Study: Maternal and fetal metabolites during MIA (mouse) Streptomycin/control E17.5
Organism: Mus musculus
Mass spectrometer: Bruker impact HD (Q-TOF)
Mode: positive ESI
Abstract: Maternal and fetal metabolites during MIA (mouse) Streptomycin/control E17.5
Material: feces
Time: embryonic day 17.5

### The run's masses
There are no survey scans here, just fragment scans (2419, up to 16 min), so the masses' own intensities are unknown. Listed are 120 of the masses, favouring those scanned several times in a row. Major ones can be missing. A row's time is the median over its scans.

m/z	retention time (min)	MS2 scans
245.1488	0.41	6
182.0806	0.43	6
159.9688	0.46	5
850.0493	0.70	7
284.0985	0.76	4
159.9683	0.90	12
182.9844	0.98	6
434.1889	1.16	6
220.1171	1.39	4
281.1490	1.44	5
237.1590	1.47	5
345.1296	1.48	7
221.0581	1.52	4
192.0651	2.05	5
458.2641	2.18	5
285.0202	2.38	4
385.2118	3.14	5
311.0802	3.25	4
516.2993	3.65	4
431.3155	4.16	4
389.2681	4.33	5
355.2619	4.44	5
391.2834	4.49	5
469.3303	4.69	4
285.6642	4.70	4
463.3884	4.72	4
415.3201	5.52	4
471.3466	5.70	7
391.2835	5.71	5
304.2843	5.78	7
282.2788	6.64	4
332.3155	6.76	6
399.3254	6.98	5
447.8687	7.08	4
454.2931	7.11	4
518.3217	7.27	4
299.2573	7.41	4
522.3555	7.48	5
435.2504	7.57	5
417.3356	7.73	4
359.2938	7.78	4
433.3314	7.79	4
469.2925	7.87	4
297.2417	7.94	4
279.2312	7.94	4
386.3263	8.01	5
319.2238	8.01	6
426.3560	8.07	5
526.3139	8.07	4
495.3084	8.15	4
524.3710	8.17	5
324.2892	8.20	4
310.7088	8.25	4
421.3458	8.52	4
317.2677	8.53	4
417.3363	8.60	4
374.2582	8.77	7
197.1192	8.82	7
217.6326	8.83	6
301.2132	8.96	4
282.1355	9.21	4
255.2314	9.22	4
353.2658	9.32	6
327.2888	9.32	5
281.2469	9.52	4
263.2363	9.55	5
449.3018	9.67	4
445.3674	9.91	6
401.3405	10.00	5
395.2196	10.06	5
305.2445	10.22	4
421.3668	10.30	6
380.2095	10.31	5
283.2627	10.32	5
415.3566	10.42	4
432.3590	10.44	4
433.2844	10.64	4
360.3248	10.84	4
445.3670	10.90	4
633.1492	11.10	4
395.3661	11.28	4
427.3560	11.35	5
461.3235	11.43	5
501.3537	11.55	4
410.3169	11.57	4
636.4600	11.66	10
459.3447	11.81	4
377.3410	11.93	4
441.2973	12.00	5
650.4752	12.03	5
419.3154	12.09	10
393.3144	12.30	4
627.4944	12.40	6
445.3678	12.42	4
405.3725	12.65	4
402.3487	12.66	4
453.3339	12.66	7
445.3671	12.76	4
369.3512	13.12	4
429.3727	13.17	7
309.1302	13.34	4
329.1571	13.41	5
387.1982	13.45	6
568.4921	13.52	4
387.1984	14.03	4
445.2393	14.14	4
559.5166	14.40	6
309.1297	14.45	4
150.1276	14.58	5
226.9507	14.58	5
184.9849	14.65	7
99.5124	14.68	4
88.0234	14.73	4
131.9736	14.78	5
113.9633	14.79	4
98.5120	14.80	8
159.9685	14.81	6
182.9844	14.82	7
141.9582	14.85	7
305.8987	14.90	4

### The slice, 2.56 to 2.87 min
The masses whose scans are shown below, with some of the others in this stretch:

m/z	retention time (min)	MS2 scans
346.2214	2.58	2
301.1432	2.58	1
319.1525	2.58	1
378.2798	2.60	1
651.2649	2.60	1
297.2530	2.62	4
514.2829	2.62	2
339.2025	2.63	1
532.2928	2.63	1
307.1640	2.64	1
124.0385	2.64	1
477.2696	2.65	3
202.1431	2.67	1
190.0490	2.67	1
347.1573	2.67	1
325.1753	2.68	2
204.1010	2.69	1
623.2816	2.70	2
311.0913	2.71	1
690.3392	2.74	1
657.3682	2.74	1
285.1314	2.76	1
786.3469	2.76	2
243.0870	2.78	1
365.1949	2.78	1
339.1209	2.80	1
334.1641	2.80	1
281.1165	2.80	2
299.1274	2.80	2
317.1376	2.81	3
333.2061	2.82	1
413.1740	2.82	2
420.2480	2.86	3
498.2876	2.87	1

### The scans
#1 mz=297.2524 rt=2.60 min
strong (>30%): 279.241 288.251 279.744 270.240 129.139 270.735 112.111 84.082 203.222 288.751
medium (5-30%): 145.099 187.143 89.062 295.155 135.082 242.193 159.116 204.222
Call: Ion formula probably C17H33N2O2+. Much of the strong signal is not assigned to this ion.

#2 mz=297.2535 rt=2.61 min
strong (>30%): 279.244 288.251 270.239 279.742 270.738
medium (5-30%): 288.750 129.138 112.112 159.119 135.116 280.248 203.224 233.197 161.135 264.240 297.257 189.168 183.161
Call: Ion formula probably C17H33N2O2+. Much of the strong signal is not assigned to this ion.

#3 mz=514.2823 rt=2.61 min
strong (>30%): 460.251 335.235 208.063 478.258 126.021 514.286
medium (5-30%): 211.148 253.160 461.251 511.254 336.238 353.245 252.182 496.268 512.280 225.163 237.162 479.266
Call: Ion formula C26H44NO7S+; adduct and structure open. Class: Steroids and steroid derivatives.
Possible structures for C26H43NO7S [M+H]+ (probability):
- 7-oxo-taurodeoxycholate, CC(CCC(=O)NCCS(=O)(=O)O)C1CCC2C3C(=O)CC4CC(O)CCC4(C)C3CC(O)C12C (25%)
- CC(CCC(=O)NCCS(=O)(=O)O)C1C(O)CC2C3C(O)CC4CC(=O)CCC4(C)C3CCC21C (in silico) (5%)
- none of these (70%)
Peaks:
- m/z 126.021 C2H8NO3S+
- m/z 208.063 C7H14NO4S+
- m/z 211.148 C16H19+
- m/z 225.163 C17H21+
- m/z 335.235 C24H31O+
- m/z 353.245 C24H33O2+
- m/z 460.251 C26H38NO4S+
- m/z 514.286 precursor

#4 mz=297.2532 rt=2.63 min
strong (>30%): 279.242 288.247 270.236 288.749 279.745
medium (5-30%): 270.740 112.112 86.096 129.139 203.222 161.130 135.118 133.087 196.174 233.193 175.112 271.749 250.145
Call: Ion formula probably C17H33N2O2+. Much of the strong signal is not assigned to this ion.

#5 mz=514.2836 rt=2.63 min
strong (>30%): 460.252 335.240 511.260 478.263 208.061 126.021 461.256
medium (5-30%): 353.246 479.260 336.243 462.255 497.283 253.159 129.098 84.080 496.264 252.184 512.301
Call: Likely formula C26H43NO7S ([M+H]+, ion C26H44NO7S+).

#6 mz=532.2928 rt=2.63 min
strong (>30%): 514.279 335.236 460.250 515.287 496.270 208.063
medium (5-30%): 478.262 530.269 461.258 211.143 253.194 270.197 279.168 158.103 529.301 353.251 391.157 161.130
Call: Ion formula probably C26H46NO8S+.

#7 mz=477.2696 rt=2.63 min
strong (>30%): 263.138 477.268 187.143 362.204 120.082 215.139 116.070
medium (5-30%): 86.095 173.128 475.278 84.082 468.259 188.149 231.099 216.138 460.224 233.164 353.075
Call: Likely formula C24H36N4O6 ([M+H]+, ion C24H37N4O6+). Class: Polypeptides.
Possible structures for C24H36N4O6 [M+H]+ (probability):
- CCC(C)C(NC(=O)C(N)C(C)O)C(=O)NC(Cc1ccccc1)C(=O)N1CCCC1C(=O)O (in silico) (11%)
- CC(C)CC(NC(=O)C(N)C(C)O)C(=O)NC(Cc1ccccc1)C(=O)N1CCCC1C(=O)O (in silico) (6%)
- none of these (83%)
Peaks:
- m/z 86.095 C5H12N+
- m/z 116.070 C5H10NO2+
- m/z 173.128 C8H17N2O2+
- m/z 187.143 C9H19N2O2+
- m/z 215.139 C10H19N2O3+
- m/z 216.138 C14H18NO+
- m/z 231.099 C12H13N3O2+•
- m/z 233.164 C14H21N2O+
- m/z 263.138 C14H19N2O3+
- m/z 477.268 precursor

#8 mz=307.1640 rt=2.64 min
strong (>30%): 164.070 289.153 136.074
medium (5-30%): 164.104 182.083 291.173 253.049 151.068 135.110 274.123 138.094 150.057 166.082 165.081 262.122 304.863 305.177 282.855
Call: Ion formula probably C16H23N2O4+. This scan alone may not settle the call.

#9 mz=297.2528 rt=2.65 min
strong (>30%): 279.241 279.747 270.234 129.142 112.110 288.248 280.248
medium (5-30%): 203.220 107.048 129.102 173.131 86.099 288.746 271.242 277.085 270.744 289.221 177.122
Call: Ion formula probably C17H33N2O2+. Much of the strong signal is not assigned to this ion.

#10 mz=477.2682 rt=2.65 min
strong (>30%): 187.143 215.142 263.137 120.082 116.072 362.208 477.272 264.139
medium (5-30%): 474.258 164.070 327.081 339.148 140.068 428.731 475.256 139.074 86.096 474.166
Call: Ion formula C24H37N4O6+; adduct and structure open. This scan alone may not settle the call.

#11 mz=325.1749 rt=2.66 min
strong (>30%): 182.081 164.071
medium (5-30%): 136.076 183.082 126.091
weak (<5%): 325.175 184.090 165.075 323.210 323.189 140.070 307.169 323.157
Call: Likely formula C16H24N2O5 ([M+H]+, ion C16H25N2O5+). This scan alone may not settle the call.
Peaks:
- m/z 126.091 C7H12NO+
- m/z 136.076 C8H10NO+
- m/z 164.071 C9H10NO2+
- m/z 182.081 C9H12NO3+
- m/z 325.175 precursor

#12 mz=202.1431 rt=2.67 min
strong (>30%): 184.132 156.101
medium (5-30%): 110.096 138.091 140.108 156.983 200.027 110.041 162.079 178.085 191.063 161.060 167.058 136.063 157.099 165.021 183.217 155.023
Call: Ion formula probably C10H20NO3+. This spectrum alone may not be enough to confirm it.

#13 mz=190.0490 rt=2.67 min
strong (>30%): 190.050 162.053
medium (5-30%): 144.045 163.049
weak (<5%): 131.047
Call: Ion formula probably C10H8NO3+. This scan alone may not settle the call.

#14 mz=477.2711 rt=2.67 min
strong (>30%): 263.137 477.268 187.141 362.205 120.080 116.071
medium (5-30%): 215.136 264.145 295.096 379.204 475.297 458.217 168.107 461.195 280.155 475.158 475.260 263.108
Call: Ion formula C24H37N4O6+; adduct and structure open. This scan alone may not settle the call.

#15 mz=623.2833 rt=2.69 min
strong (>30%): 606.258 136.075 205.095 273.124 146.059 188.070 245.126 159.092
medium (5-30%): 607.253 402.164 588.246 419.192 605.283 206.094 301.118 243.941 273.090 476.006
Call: Ion formula probably C31H39N6O8+. This scan alone may not settle the call.
Peaks:
- m/z 136.075 C8H10NO+
- m/z 146.059 C9H8NO+
- m/z 159.092 C10H11N2+
- m/z 188.070 C11H10NO2+
- m/z 206.094 C12H14O3+•
- m/z 245.126 C12H15N5O+•
- m/z 273.090 C19H13O2+
- m/z 273.124 C18H15N3+•
- m/z 301.118 C16H17N2O4+
- m/z 402.164 C20H24N3O6+
- m/z 419.192 C20H27N4O6+
- m/z 588.246 C31H34N5O7+

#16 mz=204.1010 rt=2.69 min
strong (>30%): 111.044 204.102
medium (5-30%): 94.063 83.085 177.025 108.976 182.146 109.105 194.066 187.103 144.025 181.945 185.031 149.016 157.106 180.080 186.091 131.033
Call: Candidate ion formulas, none certain: C12H14NO2+ 0.51. If C12H14NO2+: peaks explained: 186.091 C12H12NO+, 111.044 C6H7O2+, 83.085 C6H11+.

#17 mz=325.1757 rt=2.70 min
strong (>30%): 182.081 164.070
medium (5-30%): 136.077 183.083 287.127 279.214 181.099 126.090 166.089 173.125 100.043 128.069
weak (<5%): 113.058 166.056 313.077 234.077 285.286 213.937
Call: Likely formula C16H24N2O5 ([M+H]+, ion C16H25N2O5+). This scan alone may not settle the call.
Peaks:
- m/z 126.090 C7H12NO+
- m/z 164.070 C9H10NO2+
- m/z 182.081 C9H12NO3+

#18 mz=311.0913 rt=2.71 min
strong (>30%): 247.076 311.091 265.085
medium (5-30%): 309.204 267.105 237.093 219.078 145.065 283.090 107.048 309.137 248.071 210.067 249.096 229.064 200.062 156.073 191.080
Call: Ion formula C18H15O5+; adduct and structure open.

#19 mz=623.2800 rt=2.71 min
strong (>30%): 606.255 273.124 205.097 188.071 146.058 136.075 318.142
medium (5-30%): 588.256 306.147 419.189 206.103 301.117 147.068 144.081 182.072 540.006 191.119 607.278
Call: Ion formula probably C31H39N6O8+. This scan alone may not settle the call.
Peaks:
- m/z 136.075 C8H10NO+
- m/z 144.081 C10H10N+
- m/z 147.068 C9H9NO+•
- m/z 182.072 C13H10O+•
- m/z 188.071 C11H10NO2+
- m/z 205.097 C11H13N2O2+
- m/z 273.124 C18H15N3+•
- m/z 301.117 C16H17N2O4+
- m/z 306.147 C20H20NO2+
- m/z 419.189 C15H27N6O8+
- m/z 606.255 C31H36N5O8+

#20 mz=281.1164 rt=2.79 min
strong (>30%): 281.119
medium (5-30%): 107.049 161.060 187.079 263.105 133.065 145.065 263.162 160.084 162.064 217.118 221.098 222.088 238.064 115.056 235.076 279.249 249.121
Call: Neutral losses: H2O to 263.105. Low-mass fragments fit 107.049 C7H7O+.

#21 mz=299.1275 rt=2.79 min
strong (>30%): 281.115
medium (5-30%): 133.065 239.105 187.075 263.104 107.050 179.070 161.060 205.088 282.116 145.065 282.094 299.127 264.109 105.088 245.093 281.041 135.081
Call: Ion formula C18H19O4+; adduct and structure open. Another ion of the same compound would help confirm this.

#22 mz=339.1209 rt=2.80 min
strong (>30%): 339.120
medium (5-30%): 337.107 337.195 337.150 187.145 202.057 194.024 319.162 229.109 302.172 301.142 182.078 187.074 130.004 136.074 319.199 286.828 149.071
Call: Ion formula probably C18H20NaO5+. Another ion of the same compound would help confirm this.

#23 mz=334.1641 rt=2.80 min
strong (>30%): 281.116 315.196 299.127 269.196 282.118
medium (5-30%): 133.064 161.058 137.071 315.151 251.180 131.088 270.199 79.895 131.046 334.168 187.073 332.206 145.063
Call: Ion formula C18H24NO5+; adduct and structure open. Much of the strong signal is not assigned to this ion.

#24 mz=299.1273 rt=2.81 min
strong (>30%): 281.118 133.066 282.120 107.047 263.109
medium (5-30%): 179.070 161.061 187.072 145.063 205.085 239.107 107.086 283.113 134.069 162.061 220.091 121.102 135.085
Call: Ion formula C18H19O4+; adduct and structure open. Another ion of the same compound would help confirm this.

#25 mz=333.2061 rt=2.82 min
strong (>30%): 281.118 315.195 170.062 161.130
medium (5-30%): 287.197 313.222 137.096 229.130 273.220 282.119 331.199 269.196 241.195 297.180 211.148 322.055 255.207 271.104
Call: Ion formula probably C20H29O4+. Much of the strong signal is not assigned to this ion.

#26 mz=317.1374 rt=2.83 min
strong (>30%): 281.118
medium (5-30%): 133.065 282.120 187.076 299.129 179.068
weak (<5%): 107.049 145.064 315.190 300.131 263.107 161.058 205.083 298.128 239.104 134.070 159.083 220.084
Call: Ion formula probably C18H21O5+. This scan alone may not settle the call.
Peaks:
- m/z 107.049 C7H7O+
- m/z 133.065 C9H9O+
- m/z 145.064 C10H9O+
- m/z 263.107 C18H15O2+
- m/z 281.118 C18H17O3+

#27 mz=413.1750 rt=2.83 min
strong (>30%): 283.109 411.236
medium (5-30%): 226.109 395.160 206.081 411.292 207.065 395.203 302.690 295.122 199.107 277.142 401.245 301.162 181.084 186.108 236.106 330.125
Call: Ion formula probably C19H29N2O6S+. This scan alone may not settle the call.

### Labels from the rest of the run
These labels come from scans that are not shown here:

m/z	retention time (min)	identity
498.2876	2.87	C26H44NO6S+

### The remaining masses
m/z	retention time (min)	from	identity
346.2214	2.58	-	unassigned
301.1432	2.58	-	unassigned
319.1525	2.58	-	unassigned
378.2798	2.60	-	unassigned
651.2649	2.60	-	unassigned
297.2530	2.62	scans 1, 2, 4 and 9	tentatively C17H33N2O2+ (the spectrum may be mixed)
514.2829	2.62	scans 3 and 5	probably C26H43NO7S [M+H]+
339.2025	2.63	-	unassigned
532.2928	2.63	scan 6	tentatively C26H46NO8S+
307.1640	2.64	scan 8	tentatively C16H23N2O4+
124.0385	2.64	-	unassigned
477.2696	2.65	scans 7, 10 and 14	probably C24H36N4O6 [M+H]+
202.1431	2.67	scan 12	tentatively C10H20NO3+
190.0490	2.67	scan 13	tentatively C10H8NO3+
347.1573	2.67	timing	probably [M+Na]+ of the molecule that gives 325.1753 (C16H24N2O5)
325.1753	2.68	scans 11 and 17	probably C16H24N2O5 [M+H]+
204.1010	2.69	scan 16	unassigned
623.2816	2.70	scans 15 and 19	tentatively C31H39N6O8+
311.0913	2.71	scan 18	probably C18H15O5+
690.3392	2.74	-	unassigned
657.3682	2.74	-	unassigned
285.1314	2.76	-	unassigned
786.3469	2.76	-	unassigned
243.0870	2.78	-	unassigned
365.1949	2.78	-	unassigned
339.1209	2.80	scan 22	tentatively C18H20NaO5+
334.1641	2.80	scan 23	probably C18H24NO5+ (the spectrum may be mixed)
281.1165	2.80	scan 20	unassigned
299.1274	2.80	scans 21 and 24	probably C18H19O4+
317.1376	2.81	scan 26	tentatively C18H21O5+
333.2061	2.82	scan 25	tentatively C20H29O4+ (the spectrum may be mixed)
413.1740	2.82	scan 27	tentatively C19H29N2O6S+
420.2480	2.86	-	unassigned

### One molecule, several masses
- At 2.68 min, 2 masses probably come from one molecule, C16H24N2O5: 325.1753 [M+H]+ and 347.1573 [M+Na]+.